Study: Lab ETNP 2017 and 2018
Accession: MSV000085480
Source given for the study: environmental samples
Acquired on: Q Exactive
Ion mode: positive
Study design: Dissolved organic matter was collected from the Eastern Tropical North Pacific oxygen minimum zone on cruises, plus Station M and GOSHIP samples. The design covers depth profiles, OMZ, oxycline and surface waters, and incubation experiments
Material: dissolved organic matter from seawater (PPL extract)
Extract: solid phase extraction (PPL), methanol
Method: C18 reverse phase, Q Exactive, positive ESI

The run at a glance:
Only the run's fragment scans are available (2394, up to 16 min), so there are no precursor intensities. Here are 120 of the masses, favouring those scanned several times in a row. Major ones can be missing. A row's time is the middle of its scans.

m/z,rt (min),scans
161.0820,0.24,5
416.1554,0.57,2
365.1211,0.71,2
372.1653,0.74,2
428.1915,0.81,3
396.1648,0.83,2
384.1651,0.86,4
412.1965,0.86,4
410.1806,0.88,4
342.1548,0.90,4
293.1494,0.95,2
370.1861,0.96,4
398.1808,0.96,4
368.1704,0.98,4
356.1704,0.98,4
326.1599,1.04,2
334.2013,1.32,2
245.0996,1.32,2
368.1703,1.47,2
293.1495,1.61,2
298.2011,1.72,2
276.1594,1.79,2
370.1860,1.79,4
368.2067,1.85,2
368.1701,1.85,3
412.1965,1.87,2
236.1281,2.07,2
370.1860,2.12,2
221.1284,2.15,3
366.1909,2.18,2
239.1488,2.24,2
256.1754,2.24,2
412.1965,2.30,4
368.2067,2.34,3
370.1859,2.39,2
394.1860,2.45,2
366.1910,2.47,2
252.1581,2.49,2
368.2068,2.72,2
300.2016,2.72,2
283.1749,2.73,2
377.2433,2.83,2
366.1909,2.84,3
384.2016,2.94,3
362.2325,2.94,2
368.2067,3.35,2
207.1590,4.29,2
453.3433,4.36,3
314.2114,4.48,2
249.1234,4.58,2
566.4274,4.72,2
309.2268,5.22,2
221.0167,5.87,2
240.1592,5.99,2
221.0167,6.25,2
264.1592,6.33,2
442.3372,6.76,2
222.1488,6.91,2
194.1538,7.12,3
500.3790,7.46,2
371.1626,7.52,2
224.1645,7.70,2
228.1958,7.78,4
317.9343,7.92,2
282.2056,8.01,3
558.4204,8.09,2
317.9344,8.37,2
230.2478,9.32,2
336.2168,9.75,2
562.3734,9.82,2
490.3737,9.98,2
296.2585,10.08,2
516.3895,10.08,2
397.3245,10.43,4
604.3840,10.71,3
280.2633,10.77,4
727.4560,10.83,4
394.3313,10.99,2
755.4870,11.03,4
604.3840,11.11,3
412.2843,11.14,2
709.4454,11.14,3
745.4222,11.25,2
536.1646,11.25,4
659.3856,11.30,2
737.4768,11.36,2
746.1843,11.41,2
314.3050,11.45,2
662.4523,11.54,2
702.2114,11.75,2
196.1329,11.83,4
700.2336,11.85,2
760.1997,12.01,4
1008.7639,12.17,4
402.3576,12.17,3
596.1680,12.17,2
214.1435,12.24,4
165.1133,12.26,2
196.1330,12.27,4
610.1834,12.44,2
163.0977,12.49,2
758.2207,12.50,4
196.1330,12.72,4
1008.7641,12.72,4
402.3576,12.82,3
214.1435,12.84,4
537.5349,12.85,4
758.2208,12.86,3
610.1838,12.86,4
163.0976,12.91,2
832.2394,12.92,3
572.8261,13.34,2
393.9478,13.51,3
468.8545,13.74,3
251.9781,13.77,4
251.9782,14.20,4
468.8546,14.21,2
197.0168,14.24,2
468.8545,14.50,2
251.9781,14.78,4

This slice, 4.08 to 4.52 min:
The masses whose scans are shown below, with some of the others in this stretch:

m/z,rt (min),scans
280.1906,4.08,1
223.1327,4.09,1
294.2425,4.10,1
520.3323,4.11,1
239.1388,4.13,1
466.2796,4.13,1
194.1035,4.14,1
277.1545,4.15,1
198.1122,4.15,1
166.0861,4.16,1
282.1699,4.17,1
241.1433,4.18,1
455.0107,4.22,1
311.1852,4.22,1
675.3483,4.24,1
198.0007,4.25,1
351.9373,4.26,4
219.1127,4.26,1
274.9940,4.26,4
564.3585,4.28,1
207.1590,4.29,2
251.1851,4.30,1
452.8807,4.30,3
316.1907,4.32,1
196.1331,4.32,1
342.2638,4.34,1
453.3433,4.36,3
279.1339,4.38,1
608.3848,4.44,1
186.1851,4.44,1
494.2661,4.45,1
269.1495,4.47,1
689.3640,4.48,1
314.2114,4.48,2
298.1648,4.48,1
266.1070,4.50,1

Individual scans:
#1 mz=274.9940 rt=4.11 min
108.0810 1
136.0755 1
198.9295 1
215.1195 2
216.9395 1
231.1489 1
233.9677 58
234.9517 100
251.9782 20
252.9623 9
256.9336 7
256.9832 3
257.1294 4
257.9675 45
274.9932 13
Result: Likely inorganic or metal-containing ion.

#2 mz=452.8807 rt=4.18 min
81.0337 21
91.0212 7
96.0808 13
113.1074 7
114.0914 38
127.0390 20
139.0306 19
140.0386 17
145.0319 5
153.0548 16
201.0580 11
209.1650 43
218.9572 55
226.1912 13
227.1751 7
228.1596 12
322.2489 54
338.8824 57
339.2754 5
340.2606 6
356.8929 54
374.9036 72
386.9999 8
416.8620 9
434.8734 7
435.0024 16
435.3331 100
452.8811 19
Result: Likely inorganic or metal-containing ion. This scan alone may not settle the call.

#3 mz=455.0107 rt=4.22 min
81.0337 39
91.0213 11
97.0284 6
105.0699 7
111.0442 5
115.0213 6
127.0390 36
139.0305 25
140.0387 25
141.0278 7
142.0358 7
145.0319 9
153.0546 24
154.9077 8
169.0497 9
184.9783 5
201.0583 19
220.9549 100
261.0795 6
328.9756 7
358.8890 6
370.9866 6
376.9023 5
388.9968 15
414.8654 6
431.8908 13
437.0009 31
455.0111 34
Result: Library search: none. No formula scored well. Neutral losses: H2O to 437.0009. Fragments with one fitting formula: 169.0497 C8H9O4+, 153.0546 C8H9O3+, 127.0390 C6H7O3+, 105.0699 C8H9+, 81.0337 C5H5O+.

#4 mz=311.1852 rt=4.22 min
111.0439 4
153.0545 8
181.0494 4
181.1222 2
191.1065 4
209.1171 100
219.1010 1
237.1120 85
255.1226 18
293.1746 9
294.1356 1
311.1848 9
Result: Fragments: 293.1746 C17H25O4+, 255.1226 C13H19O5+, 237.1120 C13H17O4+, 209.1171 C12H17O3+. C17H27O5+; most likely C17H26O5 as [M+H]+. No structure assigned.

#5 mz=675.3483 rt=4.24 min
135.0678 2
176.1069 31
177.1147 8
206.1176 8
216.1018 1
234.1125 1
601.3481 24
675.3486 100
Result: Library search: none. Tentative formulas, best first: C35H51N2O11+, score 0.25. Neutral losses: C2H2O3 to 601.3481.

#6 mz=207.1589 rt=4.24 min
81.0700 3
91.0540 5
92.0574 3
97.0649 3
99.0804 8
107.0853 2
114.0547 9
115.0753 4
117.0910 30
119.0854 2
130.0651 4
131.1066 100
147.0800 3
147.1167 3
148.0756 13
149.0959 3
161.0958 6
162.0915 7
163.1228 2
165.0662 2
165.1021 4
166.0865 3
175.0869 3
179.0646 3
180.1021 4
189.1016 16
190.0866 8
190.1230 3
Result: C10H23O4+; most likely C10H22O4 as [M+H]+. No structure assigned. Class: Organooxygen compounds.
Candidates for C10H22O4 [M+H]+, with the chance of each:
COCC(C)OCC(C)OCC(C)O (8%)
3-[3-(3-methoxypropoxy)propoxy]propan-1-ol, COCCCOCCCOCCCO (6%)
none of these (86%)

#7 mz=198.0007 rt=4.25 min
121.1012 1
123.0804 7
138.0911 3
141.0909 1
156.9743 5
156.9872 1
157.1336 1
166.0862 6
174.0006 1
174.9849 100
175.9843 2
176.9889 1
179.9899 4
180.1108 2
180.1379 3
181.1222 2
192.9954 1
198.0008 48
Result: Likely metal adduct ion.

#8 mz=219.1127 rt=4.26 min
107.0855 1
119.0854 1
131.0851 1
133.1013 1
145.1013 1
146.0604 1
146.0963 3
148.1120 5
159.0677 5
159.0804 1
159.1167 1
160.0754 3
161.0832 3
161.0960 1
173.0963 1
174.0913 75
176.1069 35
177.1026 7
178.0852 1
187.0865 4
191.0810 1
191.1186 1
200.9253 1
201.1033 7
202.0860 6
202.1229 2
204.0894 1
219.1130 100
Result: Assigned product ions: 202.0860 C12H12NO2+, 177.1026 C10H13N2O+, 176.1069 C11H14NO+, 174.0913 C11H12NO+. C12H15N2O2+; most likely C12H14N2O2 as [M+H]+. No structure assigned. Class: Indoles and derivatives.

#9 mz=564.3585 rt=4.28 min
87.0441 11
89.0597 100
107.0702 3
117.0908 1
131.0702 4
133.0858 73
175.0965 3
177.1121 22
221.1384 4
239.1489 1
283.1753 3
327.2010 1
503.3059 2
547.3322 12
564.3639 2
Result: Assigned product ions: 547.3322 C24H51O13+, 177.1121 C8H17O4+, 133.0858 C6H13O3+, 89.0597 C4H9O2+. [M+NH4]+, C24H50O13, OCCOCCOCCOCCOCCOCCOCCOCCOCCOCCOCCOCCO, dodecaethylene glycol [level 2]. Belongs to Organic oxygen compounds > Organooxygen compounds.

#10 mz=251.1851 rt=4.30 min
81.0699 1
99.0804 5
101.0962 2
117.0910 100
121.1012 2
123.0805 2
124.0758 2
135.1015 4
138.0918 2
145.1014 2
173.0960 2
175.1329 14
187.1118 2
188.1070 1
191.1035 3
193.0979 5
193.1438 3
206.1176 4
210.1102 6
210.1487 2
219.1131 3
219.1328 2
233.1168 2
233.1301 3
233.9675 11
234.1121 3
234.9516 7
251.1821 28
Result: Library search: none. Tentative formulas, best first: C12H27O5+, score 0.44. Fragments with one fitting formula: 117.0910 C6H13O2+.

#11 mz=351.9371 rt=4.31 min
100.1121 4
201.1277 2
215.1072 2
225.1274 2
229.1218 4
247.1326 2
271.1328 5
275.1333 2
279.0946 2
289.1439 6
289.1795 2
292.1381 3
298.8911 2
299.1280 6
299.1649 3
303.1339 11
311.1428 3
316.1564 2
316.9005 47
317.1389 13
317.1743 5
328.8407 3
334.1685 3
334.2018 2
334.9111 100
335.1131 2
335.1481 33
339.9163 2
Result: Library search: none. No formula scored well. Neutral losses: NH3 to 334.9111, H2O + NH3 to 316.9005.

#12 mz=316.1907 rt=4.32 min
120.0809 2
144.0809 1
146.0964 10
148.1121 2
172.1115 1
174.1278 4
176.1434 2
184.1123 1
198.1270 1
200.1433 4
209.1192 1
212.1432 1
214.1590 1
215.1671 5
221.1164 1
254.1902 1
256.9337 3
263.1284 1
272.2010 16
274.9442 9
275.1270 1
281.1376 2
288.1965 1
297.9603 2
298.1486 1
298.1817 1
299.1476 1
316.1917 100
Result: Fragment formulas: 272.2010 C18H26NO+, 200.1433 C14H18N+, 174.1278 C12H16N+, 148.1121 C10H14N+, 146.0964 C10H12N+, 120.0809 C8H10N+. Best ion formula, uncertain: C19H26NO3+.

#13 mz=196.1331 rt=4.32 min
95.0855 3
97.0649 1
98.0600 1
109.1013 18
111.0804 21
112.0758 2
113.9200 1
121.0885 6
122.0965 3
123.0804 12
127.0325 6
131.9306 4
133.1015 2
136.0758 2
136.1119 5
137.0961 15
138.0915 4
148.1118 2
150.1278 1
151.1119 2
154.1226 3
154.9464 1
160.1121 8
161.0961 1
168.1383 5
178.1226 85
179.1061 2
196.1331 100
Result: Assigned product ions: 178.1226 C11H16NO+, 160.1121 C11H14N+, 137.0961 C9H13O+, 123.0804 C8H11O+, 111.0804 C7H11O+, 109.1013 C8H13+. Ion formula C11H18NO2+; adduct and structure open.

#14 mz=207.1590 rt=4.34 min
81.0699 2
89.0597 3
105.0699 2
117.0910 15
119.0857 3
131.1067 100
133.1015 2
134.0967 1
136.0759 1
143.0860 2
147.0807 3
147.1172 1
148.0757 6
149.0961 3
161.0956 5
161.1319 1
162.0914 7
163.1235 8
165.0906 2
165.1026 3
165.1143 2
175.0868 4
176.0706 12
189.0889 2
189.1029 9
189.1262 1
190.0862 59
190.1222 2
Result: Fragments: 131.1067 C7H15O2+, 117.0910 C6H13O2+. C10H23O4+; most likely C10H22O4 as [M+H]+. No structure assigned.
Candidates for C10H22O4 [M+H]+, with the chance of each:
COCC(C)OCC(C)OCC(C)O (8%)
3-[3-(3-methoxypropoxy)propoxy]propan-1-ol, COCCCOCCCOCCCO (5%)
none of these (87%)

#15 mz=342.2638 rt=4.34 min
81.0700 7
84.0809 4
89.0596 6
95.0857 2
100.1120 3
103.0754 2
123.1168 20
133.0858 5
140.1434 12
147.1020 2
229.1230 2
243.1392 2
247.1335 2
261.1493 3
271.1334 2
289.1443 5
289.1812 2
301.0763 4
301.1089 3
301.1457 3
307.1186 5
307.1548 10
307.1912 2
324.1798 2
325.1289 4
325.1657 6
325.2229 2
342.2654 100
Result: Fragments: 140.1434 C9H18N+, 123.1168 C9H15+, 103.0754 C5H11O2+, 100.1120 C6H14N+, 84.0809 C5H10N+, 81.0700 C6H9+. Ion formula C19H36NO4+; adduct and structure open. Class: Fatty Acyls.

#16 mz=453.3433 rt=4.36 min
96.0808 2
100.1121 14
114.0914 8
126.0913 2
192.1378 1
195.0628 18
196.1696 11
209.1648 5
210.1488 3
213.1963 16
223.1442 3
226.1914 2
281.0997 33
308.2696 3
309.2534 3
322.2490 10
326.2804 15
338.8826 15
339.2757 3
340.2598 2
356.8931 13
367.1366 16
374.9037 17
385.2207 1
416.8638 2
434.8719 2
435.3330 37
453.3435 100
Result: Fragments: 435.3330 C24H43N4O3+, 326.2804 C18H36N3O2+, 213.1963 C12H25N2O+. C24H45N4O4+; most likely C24H44N4O4 as [M+H]+. No structure assigned.
Candidates for C24H44N4O4 [M+H]+, with the chance of each:
O=C1CCCCCNC(=O)CCCCCNC(=O)CCCCCNC(=O)CCCCCN1 (20%)
O=C1CCCCC(=O)NCCCCCCNC(=O)CCCCC(=O)NCCCCCCN1 (17%)
CCC(C)C1NC(=O)C(CC(C)C)NC(=O)C(C(C)CC)NC(=O)C(CC(C)C)NC1=O (3%)
none of these (60%)

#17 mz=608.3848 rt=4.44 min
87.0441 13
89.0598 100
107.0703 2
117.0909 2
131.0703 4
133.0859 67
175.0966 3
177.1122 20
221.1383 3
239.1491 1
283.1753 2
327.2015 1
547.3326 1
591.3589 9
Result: Peaks explained: 177.1122 C8H17O4+, 133.0859 C6H13O3+, 89.0598 C4H9O2+. C26H54O14, [M+NH4]+: HO-PEG13-OH or an isomer (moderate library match). C(COCCOCCOCCOCCO)OCCOCCOCCOCCOCCOCCOCCOCCO

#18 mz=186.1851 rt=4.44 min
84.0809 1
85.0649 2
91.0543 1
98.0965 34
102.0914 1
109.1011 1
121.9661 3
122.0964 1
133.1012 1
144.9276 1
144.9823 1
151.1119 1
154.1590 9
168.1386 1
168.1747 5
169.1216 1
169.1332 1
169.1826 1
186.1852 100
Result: Fragments: 168.1747 C11H22N+, 154.1590 C10H20N+, 98.0965 C6H12N+, 85.0649 C5H9O+. C11H24NO+; most likely C11H23NO as [M+H]+. No structure assigned.
Candidates for C11H23NO [M+H]+, with the chance of each:
1-hexyl-1-oxidopiperidin-1-ium, CCCCCC[N+]1([O-])CCCCC1 (29%)
none of these (71%)

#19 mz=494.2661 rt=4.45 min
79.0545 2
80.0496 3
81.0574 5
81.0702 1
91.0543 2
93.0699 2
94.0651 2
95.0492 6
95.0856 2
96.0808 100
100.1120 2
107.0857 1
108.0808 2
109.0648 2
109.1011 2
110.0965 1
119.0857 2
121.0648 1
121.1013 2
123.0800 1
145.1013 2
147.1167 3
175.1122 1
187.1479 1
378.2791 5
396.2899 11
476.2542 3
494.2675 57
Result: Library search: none. No formula scored well. Neutral losses: H3PO4 to 396.2899. Fragments with one fitting formula: 96.0808 C6H10N+, 95.0492 C6H7O+.

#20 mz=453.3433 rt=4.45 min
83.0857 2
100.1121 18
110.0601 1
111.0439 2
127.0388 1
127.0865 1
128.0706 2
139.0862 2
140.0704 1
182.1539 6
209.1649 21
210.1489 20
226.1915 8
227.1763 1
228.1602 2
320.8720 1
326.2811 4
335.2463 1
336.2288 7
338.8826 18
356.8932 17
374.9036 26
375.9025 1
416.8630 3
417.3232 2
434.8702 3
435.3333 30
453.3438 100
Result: Assigned product ions: 435.3333 C24H43N4O3+, 210.1489 C12H20NO2+, 209.1649 C12H21N2O+. Ion formula C24H45N4O4+; adduct and structure open. Class: Lactams.

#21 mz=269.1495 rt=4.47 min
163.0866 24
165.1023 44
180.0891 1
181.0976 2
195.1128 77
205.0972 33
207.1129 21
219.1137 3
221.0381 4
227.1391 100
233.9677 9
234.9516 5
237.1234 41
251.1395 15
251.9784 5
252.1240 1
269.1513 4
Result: Fragments: 227.1391 C11H19N2O3+, 195.1128 C10H15N2O2+. C13H21N2O4+; most likely C13H20N2O4 as [M+H]+. No structure assigned.

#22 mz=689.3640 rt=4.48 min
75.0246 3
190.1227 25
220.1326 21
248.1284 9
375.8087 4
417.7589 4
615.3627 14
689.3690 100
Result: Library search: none. Tentative formulas, best first: C36H53N2O11+, score 0.24. Neutral losses: C2H2O3 to 615.3627.

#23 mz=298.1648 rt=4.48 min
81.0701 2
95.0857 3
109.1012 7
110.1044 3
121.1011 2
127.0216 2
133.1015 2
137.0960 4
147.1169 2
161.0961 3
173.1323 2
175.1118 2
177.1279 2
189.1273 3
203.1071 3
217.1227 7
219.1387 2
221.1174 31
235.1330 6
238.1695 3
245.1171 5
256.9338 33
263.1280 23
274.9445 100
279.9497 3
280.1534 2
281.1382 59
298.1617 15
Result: Assigned ions: 281.1382 C15H21O5+, 263.1280 C15H19O4+, 235.1330 C14H19O3+, 221.1174 C13H17O3+, 217.1227 C14H17O2+, 109.1012 C8H13+. C15H24NO5+; most likely C15H20O5 as [M+NH4]+. No structure assigned.

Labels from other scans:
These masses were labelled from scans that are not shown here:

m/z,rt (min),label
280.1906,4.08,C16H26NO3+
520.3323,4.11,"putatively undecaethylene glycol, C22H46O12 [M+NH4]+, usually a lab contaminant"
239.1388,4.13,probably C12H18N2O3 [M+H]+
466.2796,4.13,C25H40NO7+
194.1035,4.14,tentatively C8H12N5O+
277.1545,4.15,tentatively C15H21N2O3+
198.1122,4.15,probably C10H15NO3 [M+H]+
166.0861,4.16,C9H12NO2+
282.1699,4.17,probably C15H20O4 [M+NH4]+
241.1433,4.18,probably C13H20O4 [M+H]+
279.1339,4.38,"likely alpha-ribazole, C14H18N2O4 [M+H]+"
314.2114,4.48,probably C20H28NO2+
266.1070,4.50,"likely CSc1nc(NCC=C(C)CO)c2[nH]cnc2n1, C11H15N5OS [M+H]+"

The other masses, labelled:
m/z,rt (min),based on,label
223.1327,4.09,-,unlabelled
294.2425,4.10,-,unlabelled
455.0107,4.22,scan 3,unlabelled
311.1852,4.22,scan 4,probably C17H26O5 [M+H]+
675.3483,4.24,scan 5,unlabelled
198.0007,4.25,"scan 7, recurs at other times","probably a metal adduct ion (perhaps background, or a peak's tail)"
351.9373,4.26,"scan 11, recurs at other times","unlabelled (perhaps background, or a peak's tail)"
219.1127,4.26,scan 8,probably C12H14N2O2 [M+H]+
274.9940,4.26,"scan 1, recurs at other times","probably an inorganic or metal-containing ion (perhaps background, or a peak's tail)"
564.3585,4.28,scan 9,"putatively dodecaethylene glycol, C24H50O13 [M+NH4]+, usually a lab contaminant"
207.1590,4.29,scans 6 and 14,probably C10H22O4 [M+H]+
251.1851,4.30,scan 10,unlabelled
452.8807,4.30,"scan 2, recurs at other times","probably an inorganic or metal-containing ion (perhaps background, or a peak's tail)"
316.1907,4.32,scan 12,tentatively C19H26NO3+
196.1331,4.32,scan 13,C11H18NO2+
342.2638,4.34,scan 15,C19H36NO4+
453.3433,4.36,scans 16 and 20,probably C24H44N4O4 [M+H]+
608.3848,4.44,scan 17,"tentatively HO-PEG13-OH or an isomer, C26H54O14 [M+NH4]+, usually a lab contaminant"
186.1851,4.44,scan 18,probably C11H23NO [M+H]+
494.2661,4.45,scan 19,unlabelled
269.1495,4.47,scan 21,probably C13H20N2O4 [M+H]+
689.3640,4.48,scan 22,unlabelled
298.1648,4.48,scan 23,probably C15H20O5 [M+NH4]+